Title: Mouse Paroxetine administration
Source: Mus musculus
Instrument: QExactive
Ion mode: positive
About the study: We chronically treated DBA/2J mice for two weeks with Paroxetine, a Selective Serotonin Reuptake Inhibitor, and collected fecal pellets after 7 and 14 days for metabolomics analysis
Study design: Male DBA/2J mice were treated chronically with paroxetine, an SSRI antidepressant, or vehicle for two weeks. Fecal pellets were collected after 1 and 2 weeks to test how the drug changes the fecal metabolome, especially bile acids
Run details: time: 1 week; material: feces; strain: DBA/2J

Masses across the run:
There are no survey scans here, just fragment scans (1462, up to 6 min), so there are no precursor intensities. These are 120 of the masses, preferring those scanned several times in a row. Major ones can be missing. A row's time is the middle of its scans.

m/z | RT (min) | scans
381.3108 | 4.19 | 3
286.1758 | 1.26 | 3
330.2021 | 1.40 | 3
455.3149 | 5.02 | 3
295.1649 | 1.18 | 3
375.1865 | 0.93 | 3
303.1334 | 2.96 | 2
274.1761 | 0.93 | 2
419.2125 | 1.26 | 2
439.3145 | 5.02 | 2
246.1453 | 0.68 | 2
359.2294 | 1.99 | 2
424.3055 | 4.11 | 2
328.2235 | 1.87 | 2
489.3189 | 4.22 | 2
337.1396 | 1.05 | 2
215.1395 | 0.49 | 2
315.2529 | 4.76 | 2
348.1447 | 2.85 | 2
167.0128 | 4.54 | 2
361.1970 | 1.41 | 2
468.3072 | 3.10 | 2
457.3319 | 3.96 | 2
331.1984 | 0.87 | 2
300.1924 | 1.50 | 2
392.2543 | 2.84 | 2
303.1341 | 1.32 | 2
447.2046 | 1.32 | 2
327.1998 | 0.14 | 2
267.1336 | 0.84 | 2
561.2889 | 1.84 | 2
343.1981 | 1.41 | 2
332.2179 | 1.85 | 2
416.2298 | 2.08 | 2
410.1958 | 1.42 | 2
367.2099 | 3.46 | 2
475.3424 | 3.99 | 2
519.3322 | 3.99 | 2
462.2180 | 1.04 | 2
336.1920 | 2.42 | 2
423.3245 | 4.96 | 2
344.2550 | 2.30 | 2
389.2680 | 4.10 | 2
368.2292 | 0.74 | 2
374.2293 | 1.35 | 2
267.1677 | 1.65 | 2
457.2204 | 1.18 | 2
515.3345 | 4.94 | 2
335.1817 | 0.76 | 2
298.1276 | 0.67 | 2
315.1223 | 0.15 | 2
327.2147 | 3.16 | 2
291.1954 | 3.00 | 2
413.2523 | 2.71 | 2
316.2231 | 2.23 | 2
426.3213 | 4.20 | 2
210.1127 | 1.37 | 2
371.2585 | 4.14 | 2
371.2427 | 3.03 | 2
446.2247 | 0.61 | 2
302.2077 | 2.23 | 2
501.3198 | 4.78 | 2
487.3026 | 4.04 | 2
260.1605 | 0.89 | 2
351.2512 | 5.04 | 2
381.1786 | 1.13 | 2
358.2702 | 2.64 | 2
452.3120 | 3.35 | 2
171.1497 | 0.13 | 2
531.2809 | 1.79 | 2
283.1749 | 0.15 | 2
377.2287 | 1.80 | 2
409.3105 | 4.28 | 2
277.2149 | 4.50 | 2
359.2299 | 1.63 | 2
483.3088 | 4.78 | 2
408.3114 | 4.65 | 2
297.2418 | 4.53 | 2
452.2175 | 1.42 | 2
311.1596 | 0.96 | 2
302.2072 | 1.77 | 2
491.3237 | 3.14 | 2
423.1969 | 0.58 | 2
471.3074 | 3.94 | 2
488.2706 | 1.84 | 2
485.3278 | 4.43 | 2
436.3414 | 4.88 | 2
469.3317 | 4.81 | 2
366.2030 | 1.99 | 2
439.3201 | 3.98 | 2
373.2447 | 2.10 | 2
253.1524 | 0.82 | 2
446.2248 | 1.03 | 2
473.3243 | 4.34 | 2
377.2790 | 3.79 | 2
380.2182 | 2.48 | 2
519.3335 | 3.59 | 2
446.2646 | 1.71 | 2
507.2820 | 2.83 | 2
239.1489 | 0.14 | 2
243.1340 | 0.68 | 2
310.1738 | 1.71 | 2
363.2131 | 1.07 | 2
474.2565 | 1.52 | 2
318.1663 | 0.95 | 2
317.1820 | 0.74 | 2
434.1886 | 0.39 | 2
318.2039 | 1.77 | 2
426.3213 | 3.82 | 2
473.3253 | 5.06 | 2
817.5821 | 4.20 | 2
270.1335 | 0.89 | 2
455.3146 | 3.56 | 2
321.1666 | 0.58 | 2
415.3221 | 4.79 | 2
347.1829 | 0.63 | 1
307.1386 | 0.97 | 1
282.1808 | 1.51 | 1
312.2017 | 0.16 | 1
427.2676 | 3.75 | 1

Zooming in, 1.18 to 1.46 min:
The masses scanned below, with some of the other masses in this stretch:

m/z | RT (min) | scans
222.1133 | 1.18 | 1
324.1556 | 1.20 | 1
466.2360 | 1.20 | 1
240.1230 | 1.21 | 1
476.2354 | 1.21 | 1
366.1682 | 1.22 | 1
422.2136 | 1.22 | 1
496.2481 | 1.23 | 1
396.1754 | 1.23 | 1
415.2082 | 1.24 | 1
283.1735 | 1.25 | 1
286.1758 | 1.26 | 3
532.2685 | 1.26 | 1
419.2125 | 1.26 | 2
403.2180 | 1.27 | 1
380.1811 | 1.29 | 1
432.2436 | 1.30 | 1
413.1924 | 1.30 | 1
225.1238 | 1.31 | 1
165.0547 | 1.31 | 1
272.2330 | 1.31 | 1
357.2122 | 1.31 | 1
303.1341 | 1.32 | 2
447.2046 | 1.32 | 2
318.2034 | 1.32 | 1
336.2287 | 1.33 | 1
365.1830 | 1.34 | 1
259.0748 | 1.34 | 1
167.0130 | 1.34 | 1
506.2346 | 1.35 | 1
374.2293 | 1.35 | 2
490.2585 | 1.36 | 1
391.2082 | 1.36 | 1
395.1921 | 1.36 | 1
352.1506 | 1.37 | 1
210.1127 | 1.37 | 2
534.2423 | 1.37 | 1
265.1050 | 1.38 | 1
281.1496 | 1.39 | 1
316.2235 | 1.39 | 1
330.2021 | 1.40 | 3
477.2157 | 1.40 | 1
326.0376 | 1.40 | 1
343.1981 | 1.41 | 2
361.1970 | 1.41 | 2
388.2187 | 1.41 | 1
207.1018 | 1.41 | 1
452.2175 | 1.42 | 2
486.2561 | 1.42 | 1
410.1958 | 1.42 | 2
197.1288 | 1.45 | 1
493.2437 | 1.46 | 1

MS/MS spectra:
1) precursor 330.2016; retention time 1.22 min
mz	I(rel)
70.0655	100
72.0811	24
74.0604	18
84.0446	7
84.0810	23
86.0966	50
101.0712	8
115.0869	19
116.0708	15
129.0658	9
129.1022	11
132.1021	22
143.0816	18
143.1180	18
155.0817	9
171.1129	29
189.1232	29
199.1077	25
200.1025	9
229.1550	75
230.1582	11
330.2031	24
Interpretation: C15H28N3O5+; most likely C15H27N3O5 as [M+H]+. No structure assigned. Confidence 0.99.
Structure candidates for C15H27N3O5 [M+H]+, most likely first: Thr-Pro-Ile, CCC(C)C(NC(=O)C1CCCN1C(=O)C(N)C(C)O)C(=O)O, p=0.14; Thr-Pro-Leu, CC(C)CC(NC(=O)C1CCCN1C(=O)C(N)C(C)O)C(=O)O, p=0.04; something else, p=0.82
Assigned peaks: 330.2031 = C15H28N3O5+ (precursor); 229.1550 = C11H21N2O3+ (loss of C4H7NO2); 200.1025 = C8H14N3O3+ (loss of C7H14O2); 199.1077 = C9H15N2O3+ (loss of C6H13NO2); 189.1232 = C8H17N2O3+ (loss of C7H11NO2); 171.1129 = C8H15N2O2+ (loss of C7H13NO3); 155.0817 = C7H11N2O2+ (loss of C8H17NO3); 143.1180 = C7H15N2O+ (loss of C8H13NO4); 143.0816 = C6H11N2O2+ (loss of C9H17NO3); 132.1021 = C6H14NO2+ (loss of C9H14N2O3); 129.1022 = C6H13N2O+; 129.0658 = C5H9N2O2+; 116.0708 = C5H10NO2+; 115.0869 = C5H11N2O+; 101.0712 = C4H9N2O+; 86.0966 = C5H12N+; 84.0810 = C5H10N+; 84.0446 = C4H6NO+; 74.0604 = C3H8NO+; 72.0811 = C4H10N+; 70.0655 = C4H8N+

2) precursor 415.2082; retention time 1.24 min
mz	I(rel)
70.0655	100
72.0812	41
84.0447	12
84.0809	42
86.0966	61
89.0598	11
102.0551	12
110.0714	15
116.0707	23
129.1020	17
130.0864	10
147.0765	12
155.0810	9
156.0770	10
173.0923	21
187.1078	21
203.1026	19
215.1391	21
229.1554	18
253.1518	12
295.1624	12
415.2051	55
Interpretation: Best ion formula, uncertain: C19H31N2O8+. The call may need more than this one scan. Confidence 0.59.
Assigned peaks: 415.2051 = C19H31N2O8+ (precursor); 229.1554 = C11H21N2O3+ (loss of C8H10O5); 215.1391 = C10H19N2O3+; 203.1026 = C8H15N2O4+; 187.1078 = C8H15N2O3+; 173.0923 = C7H13N2O3+; 155.0810 = C7H11N2O2+; 147.0765 = C5H11N2O3+; 130.0864 = C6H12NO2+; 129.1020 = C6H13N2O+; 116.0707 = C5H10NO2+; 102.0551 = C4H8NO2+; 89.0598 = C4H9O2+; 86.0966 = C5H12N+; 84.0809 = C5H10N+; 84.0447 = C4H6NO+; 72.0812 = C4H10N+; 70.0655 = C4H8N+

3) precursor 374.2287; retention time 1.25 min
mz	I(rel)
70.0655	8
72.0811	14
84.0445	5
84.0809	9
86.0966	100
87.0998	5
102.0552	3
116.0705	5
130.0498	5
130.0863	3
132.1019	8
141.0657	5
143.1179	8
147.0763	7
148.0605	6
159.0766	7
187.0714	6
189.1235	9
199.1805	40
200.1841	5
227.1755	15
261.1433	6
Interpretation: C17H32N3O6+; most likely C17H31N3O6 as [M+H]+. No structure assigned. Confidence 0.99.
Structure candidates for C17H31N3O6 [M+H]+, most likely first: Leu-Leu-Glu, CC(C)CC(N)C(=O)NC(CC(C)C)C(=O)NC(CCC(=O)O)C(=O)O, p=0.11; Ile-Leu-Glu, CCC(C)C(N)C(=O)NC(CC(C)C)C(=O)NC(CCC(=O)O)C(=O)O, p=0.06; Ile-Ile-Glu, CCC(C)C(N)C(=O)NC(C(=O)NC(CCC(=O)O)C(=O)O)C(C)CC, p=0.04; something else, p=0.79
Assigned peaks: 261.1433 = C11H21N2O5+ (loss of C6H11NO); 227.1755 = C12H23N2O2+ (loss of C5H9NO4); 199.1805 = C11H23N2O+ (loss of C6H9NO5); 189.1235 = C8H17N2O3+ (loss of C9H15NO3); 187.0714 = C7H11N2O4+ (loss of C10H21NO2); 159.0766 = C6H11N2O3+; 148.0605 = C5H10NO4+; 147.0763 = C5H11N2O3+; 143.1179 = C7H15N2O+; 141.0657 = C6H9N2O2+; 132.1019 = C6H14NO2+; 130.0498 = C5H8NO3+; 116.0705 = C5H10NO2+; 86.0966 = C5H12N+; 84.0809 = C5H10N+; 84.0445 = C4H6NO+; 72.0811 = C4H10N+; 70.0655 = C4H8N+

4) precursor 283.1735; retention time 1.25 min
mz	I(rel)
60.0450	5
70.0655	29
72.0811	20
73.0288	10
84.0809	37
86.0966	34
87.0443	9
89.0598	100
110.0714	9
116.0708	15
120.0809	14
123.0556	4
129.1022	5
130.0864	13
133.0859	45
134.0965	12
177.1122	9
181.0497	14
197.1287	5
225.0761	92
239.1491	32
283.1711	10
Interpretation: Small ions: 116.0708 C5H10NO2+, 89.0598 C4H9O2+, 87.0443 C4H7O2+, 86.0966 C5H12N+, 84.0809 C5H10N+, 73.0288 C3H5O2+, 72.0811 C4H10N+, 70.0655 C4H8N+. Possible markers: 89.0598 (polyethylene glycol unit), 86.0966 (leucine or isoleucine immonium), 84.0809 (lysine or pipecolate immonium). No confident formula. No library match.

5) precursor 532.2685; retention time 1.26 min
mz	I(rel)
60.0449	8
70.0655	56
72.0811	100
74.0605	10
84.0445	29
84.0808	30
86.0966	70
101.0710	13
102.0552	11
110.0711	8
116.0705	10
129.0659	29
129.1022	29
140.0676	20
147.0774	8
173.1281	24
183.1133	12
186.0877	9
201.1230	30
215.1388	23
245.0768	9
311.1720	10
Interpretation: Small ions: 129.0659 C5H9N2O2+, 116.0705 C5H10NO2+, 110.0711 C5H8N3+, 102.0552 C4H8NO2+, 101.0710 C4H9N2O+, 86.0966 C5H12N+, 84.0808 C5H10N+, 84.0445 C4H6NO+, 74.0605 C3H8NO+, 72.0811 C4H10N+, 70.0655 C4H8N+, 60.0449 C2H6NO+. Possible markers: 86.0966 (leucine or isoleucine immonium), 84.0808 (lysine or pipecolate immonium), 84.0445 (glutamate or glutamine fragment). No confident formula. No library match.

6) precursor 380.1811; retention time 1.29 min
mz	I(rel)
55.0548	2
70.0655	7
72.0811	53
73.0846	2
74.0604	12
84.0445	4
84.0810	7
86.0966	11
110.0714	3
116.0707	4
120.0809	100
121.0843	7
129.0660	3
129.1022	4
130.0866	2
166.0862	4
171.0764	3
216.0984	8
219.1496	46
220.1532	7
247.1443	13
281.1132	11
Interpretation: Tentatively Val-Phe-Asp, CC(C)C(N)C(=O)NC(Cc1ccccc1)C(=O)NC(CC(=O)O)C(=O)O or a related isomer (C18H25N3O6, [M+H]+). Confidence 0.62.
Assigned peaks: 281.1132 = C13H17N2O5+ (loss of C5H9NO); 247.1443 = C14H19N2O2+ (loss of C4H7NO4); 219.1496 = C13H19N2O+ (loss of C5H7NO5); 216.0984 = C8H14N3O4+ (loss of C10H12O2); 166.0862 = C9H12NO2+; 86.0966 = C5H12N+; 84.0810 = C5H10N+; 84.0445 = C4H6NO+; 74.0604 = C3H8NO+; 72.0811 = C4H10N+; 70.0655 = C4H8N+

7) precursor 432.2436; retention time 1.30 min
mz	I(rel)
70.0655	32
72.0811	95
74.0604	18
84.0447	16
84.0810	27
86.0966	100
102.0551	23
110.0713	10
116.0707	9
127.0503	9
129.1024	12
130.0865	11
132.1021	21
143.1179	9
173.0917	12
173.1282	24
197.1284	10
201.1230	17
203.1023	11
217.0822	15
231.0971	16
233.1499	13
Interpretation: Small ions: 173.0917 C7H13N2O3+, 127.0503 C5H7N2O2+, 116.0707 C5H10NO2+, 102.0551 C4H8NO2+, 86.0966 C5H12N+, 84.0810 C5H10N+, 84.0447 C4H6NO+, 74.0604 C3H8NO+, 72.0811 C4H10N+, 70.0655 C4H8N+. Possible markers: 86.0966 (leucine or isoleucine immonium), 84.0810 (lysine or pipecolate immonium), 84.0447 (glutamate or glutamine fragment). No confident formula. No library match.

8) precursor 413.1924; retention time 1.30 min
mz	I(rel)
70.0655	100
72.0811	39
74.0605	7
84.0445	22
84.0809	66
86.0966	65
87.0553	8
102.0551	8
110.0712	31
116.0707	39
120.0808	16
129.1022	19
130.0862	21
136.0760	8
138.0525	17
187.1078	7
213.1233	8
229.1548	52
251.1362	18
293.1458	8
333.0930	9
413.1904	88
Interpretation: Small ions: 116.0707 C5H10NO2+, 102.0551 C4H8NO2+, 87.0553 C3H7N2O+, 86.0966 C5H12N+, 84.0809 C5H10N+, 84.0445 C4H6NO+, 74.0605 C3H8NO+, 72.0811 C4H10N+, 70.0655 C4H8N+. Possible markers: 86.0966 (leucine or isoleucine immonium), 84.0809 (lysine or pipecolate immonium), 84.0445 (glutamate or glutamine fragment). Formula candidates: C19H29N2O8+, score 0.15. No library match.

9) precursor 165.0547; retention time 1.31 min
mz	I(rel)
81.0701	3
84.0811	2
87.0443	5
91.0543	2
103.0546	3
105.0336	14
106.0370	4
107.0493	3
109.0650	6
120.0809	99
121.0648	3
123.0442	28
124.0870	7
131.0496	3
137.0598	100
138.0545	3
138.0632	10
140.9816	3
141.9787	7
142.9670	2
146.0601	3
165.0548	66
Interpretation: Neutral losses: CO to 137.0598, C2H2O to 123.0442, C2H4O2 to 105.0336. Small ions: 87.0443 C4H7O2+. No confident formula. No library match.

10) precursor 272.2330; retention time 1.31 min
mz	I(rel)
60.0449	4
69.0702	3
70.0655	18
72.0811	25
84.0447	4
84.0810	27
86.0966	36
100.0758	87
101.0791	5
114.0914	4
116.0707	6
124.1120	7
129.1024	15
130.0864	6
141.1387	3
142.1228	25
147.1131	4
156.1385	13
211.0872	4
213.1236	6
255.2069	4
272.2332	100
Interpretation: C14H30N3O2+; most likely C14H29N3O2 as [M+H]+. No structure assigned. Confidence 0.88.
Assigned peaks: 272.2332 = C14H30N3O2+ (precursor); 255.2069 = C14H27N2O2+ (loss of NH3); 156.1385 = C9H18NO+ (loss of C5H12N2O); 147.1131 = C6H15N2O2+ (loss of C8H15N); 142.1228 = C8H16NO+ (loss of C6H14N2O); 130.0864 = C6H12NO2+ (loss of C8H18N2); 129.1024 = C6H13N2O+ (loss of C8H17NO); 124.1120 = C8H14N+ (loss of C6H16N2O2); 116.0707 = C5H10NO2+ (loss of C9H20N2); 114.0914 = C6H12NO+ (loss of C8H18N2O); 100.0758 = C5H10NO+ (loss of C9H20N2O); 86.0966 = C5H12N+ (loss of C9H18N2O2); 84.0810 = C5H10N+ (loss of C9H20N2O2); 84.0447 = C4H6NO+ (loss of C10H24N2O); 72.0811 = C4H10N+; 70.0655 = C4H8N+; 60.0449 = C2H6NO+

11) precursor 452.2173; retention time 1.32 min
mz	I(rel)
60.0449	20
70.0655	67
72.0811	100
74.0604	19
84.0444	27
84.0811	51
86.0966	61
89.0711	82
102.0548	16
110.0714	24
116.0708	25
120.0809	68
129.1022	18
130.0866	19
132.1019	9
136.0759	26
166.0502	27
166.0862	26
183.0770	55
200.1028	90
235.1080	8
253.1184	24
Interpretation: Small ions: 116.0708 C5H10NO2+, 102.0548 C4H8NO2+, 89.0711 C3H9N2O+, 86.0966 C5H12N+, 84.0811 C5H10N+, 84.0444 C4H6NO+, 74.0604 C3H8NO+, 72.0811 C4H10N+, 70.0655 C4H8N+, 60.0449 C2H6NO+. Possible markers: 86.0966 (leucine or isoleucine immonium), 84.0811 (lysine or pipecolate immonium), 84.0444 (glutamate or glutamine fragment). Formula candidates: C25H30N3O5+, score 0.33. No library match.

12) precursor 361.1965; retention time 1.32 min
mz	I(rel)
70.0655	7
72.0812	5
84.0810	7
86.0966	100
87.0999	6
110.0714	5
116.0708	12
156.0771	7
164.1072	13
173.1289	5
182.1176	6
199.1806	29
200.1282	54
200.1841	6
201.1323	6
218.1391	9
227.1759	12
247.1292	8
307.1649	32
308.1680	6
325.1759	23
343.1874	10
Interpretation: C16H29N2O7+; most likely C16H28N2O7 as [M+H]+. No structure assigned. Confidence 0.90.
Assigned peaks: 343.1874 = C16H27N2O6+ (loss of H2O); 325.1759 = C16H25N2O5+ (loss of 2 H2O); 307.1649 = C16H23N2O4+ (loss of 3 H2O); 247.1292 = C10H19N2O5+ (loss of C6H10O2); 227.1759 = C12H23N2O2+ (loss of C4H6O5); 218.1391 = C10H20NO4+ (loss of C6H9NO3); 200.1282 = C10H18NO3+ (loss of C6H11NO4); 199.1806 = C11H23N2O+ (loss of C5H6O6); 182.1176 = C10H16NO2+ (loss of C6H13NO5); 173.1289 = C8H17N2O2+ (loss of C8H12O5); 164.1072 = C10H14NO+ (loss of C6H15NO6); 116.0708 = C5H10NO2+; 86.0966 = C5H12N+; 84.0810 = C5H10N+; 72.0812 = C4H10N+; 70.0655 = C4H8N+

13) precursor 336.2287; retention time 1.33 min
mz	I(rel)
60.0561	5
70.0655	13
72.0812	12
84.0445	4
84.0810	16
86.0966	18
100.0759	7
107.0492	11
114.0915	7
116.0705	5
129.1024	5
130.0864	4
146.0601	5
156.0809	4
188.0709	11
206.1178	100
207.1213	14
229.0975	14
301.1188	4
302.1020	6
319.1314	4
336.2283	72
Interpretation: C18H30N3O3+; most likely C18H29N3O3 as [M+H]+. No structure assigned. Confidence 0.74.
Structure candidates for C18H29N3O3 [M+H]+, most likely first: CC(=O)NCCCCNCCCNC(=O)CCc1ccc(O)cc1 (in silico), p=0.15; CC(=O)NCCCNCCCCNC(=O)CCc1ccc(O)cc1 (in silico), p=0.03; something else, p=0.82
Assigned peaks: 336.2283 = C18H30N3O3+ (precursor); 206.1178 = C12H16NO2+ (loss of C6H14N2O); 146.0601 = C9H8NO+ (loss of C9H22N2O2); 129.1024 = C6H13N2O+; 116.0705 = C5H10NO2+; 114.0915 = C6H12NO+; 107.0492 = C7H7O+; 100.0759 = C5H10NO+; 86.0966 = C5H12N+; 84.0810 = C5H10N+; 72.0812 = C4H10N+; 70.0655 = C4H8N+

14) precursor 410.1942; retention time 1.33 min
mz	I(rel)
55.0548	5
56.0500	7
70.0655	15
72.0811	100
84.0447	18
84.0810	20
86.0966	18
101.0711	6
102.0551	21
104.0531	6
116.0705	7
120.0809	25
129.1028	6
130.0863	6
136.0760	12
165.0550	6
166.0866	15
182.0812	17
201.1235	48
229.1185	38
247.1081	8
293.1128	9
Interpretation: C19H28N3O7+; most likely C19H27N3O7 as [M+H]+. No structure assigned. Confidence 1.00.
Structure candidates for C19H27N3O7 [M+H]+, most likely first: Val-Glu-Tyr, CC(C)C(N)C(=O)NC(CCC(=O)O)C(=O)NC(Cc1ccc(O)cc1)C(=O)O, p=0.15; Glu-Val-Tyr, CC(C)C(NC(=O)C(N)CCC(=O)O)C(=O)NC(Cc1ccc(O)cc1)C(=O)O, p=0.09; something else, p=0.76
Assigned peaks: 293.1128 = C14H17N2O5+ (loss of C5H11NO2); 247.1081 = C13H15N2O3+ (loss of C6H13NO4); 229.1185 = C10H17N2O4+ (loss of C9H11NO3); 201.1235 = C9H17N2O3+; 182.0812 = C9H12NO3+; 166.0866 = C9H12NO2+; 165.0550 = C9H9O3+; 136.0760 = C8H10NO+; 130.0863 = C6H12NO2+; 129.1028 = C6H13N2O+; 116.0705 = C5H10NO2+; 102.0551 = C4H8NO2+; 101.0711 = C4H9N2O+; 86.0966 = C5H12N+; 84.0810 = C5H10N+; 84.0447 = C4H6NO+; 72.0811 = C4H10N+; 70.0655 = C4H8N+; 56.0500 = C3H6N+; 55.0548 = C4H7+

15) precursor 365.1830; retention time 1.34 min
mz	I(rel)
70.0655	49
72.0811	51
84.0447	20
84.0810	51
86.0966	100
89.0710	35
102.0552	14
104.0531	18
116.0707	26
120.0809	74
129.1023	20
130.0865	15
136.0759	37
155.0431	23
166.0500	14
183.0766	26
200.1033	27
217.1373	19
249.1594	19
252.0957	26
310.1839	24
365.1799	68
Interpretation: Small ions: 116.0707 C5H10NO2+, 102.0552 C4H8NO2+, 89.0710 C3H9N2O+, 86.0966 C5H12N+, 84.0810 C5H10N+, 84.0447 C4H6NO+, 72.0811 C4H10N+, 70.0655 C4H8N+. Possible markers: 86.0966 (leucine or isoleucine immonium), 84.0810 (lysine or pipecolate immonium), 84.0447 (glutamate or glutamine fragment). No confident formula. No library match.

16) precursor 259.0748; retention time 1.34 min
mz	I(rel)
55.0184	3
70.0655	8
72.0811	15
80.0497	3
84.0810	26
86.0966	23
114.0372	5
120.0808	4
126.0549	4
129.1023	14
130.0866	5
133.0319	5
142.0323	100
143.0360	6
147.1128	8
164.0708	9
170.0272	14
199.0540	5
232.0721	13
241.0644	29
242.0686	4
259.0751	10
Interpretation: C10H15N2O4S+; most likely C10H14N2O4S as [M+H]+. No structure assigned. Confidence 0.70.
Assigned peaks: 259.0751 = C10H15N2O4S+ (precursor); 241.0644 = C10H13N2O3S+ (loss of H2O); 199.0540 = C8H11N2O2S+ (loss of C2H4O2); 170.0272 = C7H8NO2S+ (loss of C3H7NO2); 164.0708 = C9H10NO2+ (loss of CH5NO2S); 142.0323 = C6H8NOS+ (loss of C4H7NO3); 133.0319 = C5H9O2S+ (loss of C5H6N2O2); 130.0866 = C6H12NO2+ (loss of C4H3NO2S); 129.1023 = C6H13N2O+ (loss of C4H2O3S); 114.0372 = C5H8NS+ (loss of C5H7NO4); 86.0966 = C5H12N+ (loss of C5H3NO4S); 84.0810 = C5H10N+ (loss of C5H5NO4S); 72.0811 = C4H10N+ (loss of C6H5NO4S); 70.0655 = C4H8N+ (loss of C6H7NO4S)

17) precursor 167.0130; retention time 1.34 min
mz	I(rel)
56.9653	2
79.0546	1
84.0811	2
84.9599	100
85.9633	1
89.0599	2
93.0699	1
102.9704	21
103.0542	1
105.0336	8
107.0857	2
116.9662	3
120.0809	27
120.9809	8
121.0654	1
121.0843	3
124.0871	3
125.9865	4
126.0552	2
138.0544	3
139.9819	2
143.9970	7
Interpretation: Probably not a sample metabolite as such: calcium adduct ion, CaC5H7N2O2+. Confidence 0.86.

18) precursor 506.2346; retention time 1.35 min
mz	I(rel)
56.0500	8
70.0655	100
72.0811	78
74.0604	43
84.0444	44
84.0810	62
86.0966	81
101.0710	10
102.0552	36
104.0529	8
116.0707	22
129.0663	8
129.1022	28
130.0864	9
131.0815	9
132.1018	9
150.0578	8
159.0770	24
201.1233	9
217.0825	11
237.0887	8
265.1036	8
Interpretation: Small ions: 131.0815 C5H11N2O2+, 116.0707 C5H10NO2+, 102.0552 C4H8NO2+, 101.0710 C4H9N2O+, 86.0966 C5H12N+, 84.0810 C5H10N+, 84.0444 C4H6NO+, 74.0604 C3H8NO+, 72.0811 C4H10N+, 70.0655 C4H8N+, 56.0500 C3H6N+. Possible markers: 86.0966 (leucine or isoleucine immonium), 84.0810 (lysine or pipecolate immonium), 84.0444 (glutamate or glutamine fragment). Formula candidates: C21H36N3O11+, score 0.44. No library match.

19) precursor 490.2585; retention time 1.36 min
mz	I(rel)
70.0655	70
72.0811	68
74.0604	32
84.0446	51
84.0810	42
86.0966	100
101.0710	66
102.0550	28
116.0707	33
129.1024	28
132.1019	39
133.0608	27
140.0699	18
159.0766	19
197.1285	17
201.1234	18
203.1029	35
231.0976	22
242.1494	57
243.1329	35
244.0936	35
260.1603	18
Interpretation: Small ions: 159.0766 C6H11N2O3+, 116.0707 C5H10NO2+, 102.0550 C4H8NO2+, 101.0710 C4H9N2O+, 86.0966 C5H12N+, 84.0810 C5H10N+, 84.0446 C4H6NO+, 74.0604 C3H8NO+, 72.0811 C4H10N+, 70.0655 C4H8N+. Possible markers: 86.0966 (leucine or isoleucine immonium), 84.0810 (lysine or pipecolate immonium), 84.0446 (glutamate or glutamine fragment). Formula candidates: C22H40N3O7S+, score 0.08. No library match.

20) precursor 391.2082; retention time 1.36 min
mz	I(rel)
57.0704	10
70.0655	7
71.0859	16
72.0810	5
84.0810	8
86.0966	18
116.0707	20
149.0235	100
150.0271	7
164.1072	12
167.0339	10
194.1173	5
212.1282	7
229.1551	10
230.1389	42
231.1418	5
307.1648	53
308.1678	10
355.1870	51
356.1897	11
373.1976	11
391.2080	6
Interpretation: Neutral losses: H2O to 373.1976, 2 H2O to 355.1870, C6H10O5 to 229.1551. Small ions: 116.0707 C5H10NO2+, 86.0966 C5H12N+, 84.0810 C5H10N+, 71.0859 C5H11+, 70.0655 C4H8N+, 57.0704 C4H9+. Possible markers: 86.0966 (leucine or isoleucine immonium). No confident formula. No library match.

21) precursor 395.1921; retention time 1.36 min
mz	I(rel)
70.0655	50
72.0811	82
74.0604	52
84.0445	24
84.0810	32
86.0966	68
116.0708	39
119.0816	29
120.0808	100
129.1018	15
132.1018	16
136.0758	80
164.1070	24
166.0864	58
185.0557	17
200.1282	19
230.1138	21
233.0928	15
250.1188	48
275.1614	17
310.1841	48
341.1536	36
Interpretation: Tentatively Asn-Tyr-Val, CC(C)C(NC(=O)C(Cc1ccc(O)cc1)NC(=O)C(N)CC(N)=O)C(=O)O or a related isomer (C18H26N4O6, [M+H]+). Confidence 0.51.
Assigned peaks: 275.1614 = C12H23N2O5+ (loss of C6H4N2O); 250.1188 = C12H16N3O3+ (loss of C6H11NO3); 233.0928 = C12H13N2O3+ (loss of C6H14N2O3); 230.1138 = C9H16N3O4+ (loss of C9H11NO2); 200.1282 = C10H18NO3+ (loss of C8H9N3O3); 185.0557 = C7H9N2O4+; 166.0864 = C9H12NO2+; 164.1070 = C10H14NO+; 136.0758 = C8H10NO+; 132.1018 = C6H14NO2+; 129.1018 = C6H13N2O+; 119.0816 = C4H11N2O2+; 116.0708 = C5H10NO2+; 86.0966 = C5H12N+; 84.0810 = C5H10N+; 84.0445 = C4H6NO+; 74.0604 = C3H8NO+; 72.0811 = C4H10N+; 70.0655 = C4H8N+

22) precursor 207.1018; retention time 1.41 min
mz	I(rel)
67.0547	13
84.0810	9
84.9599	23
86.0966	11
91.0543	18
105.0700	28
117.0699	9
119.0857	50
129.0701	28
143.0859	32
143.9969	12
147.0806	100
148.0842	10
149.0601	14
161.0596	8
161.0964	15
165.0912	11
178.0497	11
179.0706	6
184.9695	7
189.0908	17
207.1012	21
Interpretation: The ion is best explained as C12H15O3+.
Assigned peaks: 207.1012 = C12H15O3+ (precursor); 189.0908 = C12H13O2+ (loss of H2O); 179.0706 = C10H11O3+ (loss of C2H4); 165.0912 = C10H13O2+ (loss of C2H2O); 161.0964 = C11H13O+ (loss of CH2O2); 161.0596 = C10H9O2+ (loss of C2H6O); 149.0601 = C9H9O2+ (loss of C3H6O); 147.0806 = C10H11O+ (loss of C2H4O2); 143.0859 = C11H11+ (loss of CH2O2 + H2O); 129.0701 = C10H9+ (loss of C2H6O3); 119.0857 = C9H11+ (loss of C3H4O3); 117.0699 = C9H9+ (loss of C3H6O3); 105.0700 = C8H9+ (loss of C4H6O3); 91.0543 = C7H7+ (loss of C5H8O3); 67.0547 = C5H7+ (loss of C7H8O3)

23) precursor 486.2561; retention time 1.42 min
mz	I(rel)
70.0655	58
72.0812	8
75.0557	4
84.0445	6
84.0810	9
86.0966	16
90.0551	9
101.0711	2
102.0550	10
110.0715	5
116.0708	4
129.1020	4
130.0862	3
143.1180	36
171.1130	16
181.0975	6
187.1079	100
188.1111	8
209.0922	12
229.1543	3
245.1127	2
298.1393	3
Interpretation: C21H36N5O8+; most likely C21H35N5O8 as [M+H]+. No structure assigned. Confidence 0.98.
Assigned peaks: 209.0922 = C10H13N2O3+; 187.1079 = C8H15N2O3+; 181.0975 = C9H13N2O2+; 171.1130 = C8H15N2O2+; 143.1180 = C7H15N2O+; 129.1020 = C6H13N2O+; 116.0708 = C5H10NO2+; 110.0715 = C5H8N3+; 102.0550 = C4H8NO2+; 90.0551 = C3H8NO2+; 86.0966 = C5H12N+; 84.0810 = C5H10N+; 84.0445 = C4H6NO+; 72.0812 = C4H10N+; 70.0655 = C4H8N+

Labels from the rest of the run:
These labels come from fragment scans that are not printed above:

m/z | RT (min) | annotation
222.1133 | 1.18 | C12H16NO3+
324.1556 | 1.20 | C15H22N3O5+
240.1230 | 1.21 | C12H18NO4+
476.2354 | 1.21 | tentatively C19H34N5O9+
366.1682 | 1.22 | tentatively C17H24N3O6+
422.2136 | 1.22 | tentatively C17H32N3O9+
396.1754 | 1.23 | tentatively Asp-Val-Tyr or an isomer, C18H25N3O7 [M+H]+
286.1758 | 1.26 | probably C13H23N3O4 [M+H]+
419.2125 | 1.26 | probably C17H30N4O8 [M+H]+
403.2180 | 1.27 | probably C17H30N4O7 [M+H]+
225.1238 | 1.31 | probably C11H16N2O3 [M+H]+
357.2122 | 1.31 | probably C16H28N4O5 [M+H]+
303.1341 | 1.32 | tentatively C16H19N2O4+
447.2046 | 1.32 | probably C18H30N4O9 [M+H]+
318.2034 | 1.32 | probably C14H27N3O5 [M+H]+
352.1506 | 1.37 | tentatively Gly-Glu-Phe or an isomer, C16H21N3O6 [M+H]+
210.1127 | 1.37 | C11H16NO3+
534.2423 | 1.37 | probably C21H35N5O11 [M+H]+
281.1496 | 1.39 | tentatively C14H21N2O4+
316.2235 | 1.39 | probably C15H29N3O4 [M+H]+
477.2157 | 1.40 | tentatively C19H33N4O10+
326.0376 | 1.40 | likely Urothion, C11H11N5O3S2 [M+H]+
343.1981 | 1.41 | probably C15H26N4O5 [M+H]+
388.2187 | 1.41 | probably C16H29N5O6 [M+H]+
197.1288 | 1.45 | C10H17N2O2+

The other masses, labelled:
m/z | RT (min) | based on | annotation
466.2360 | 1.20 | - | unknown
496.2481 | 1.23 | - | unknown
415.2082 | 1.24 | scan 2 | tentatively C19H31N2O8+
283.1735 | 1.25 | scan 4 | unknown
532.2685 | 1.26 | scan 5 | unknown
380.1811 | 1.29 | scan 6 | tentatively Val-Phe-Asp or an isomer, C18H25N3O6 [M+H]+
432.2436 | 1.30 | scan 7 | unknown
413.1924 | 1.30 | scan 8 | unknown
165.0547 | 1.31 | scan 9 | unknown
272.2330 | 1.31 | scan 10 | probably C14H29N3O2 [M+H]+
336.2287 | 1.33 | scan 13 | probably C18H29N3O3 [M+H]+
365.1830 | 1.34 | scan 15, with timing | probably [M+Na]+ of the molecule that gives 343.1981 (C15H26N4O5)
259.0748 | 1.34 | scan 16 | probably C10H14N2O4S [M+H]+
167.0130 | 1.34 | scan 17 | probably a calcium adduct ion
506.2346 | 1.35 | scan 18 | unknown
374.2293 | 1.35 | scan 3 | probably C17H31N3O6 [M+H]+
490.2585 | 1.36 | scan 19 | unknown
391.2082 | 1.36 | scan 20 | unknown
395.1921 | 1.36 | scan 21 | tentatively Asn-Tyr-Val or an isomer, C18H26N4O6 [M+H]+
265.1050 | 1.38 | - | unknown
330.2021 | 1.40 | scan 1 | probably C15H27N3O5 [M+H]+
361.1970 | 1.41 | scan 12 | probably C16H28N2O7 [M+H]+
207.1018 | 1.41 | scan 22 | C12H15O3+
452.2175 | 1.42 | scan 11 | unknown
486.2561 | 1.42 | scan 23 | probably C21H35N5O8 [M+H]+
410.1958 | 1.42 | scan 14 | probably C19H27N3O7 [M+H]+
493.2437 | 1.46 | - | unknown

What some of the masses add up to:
- At 1.41 min, 2 masses probably come from one molecule, C15H26N4O5: 343.1981 [M+H]+ and 365.1830 [M+Na]+.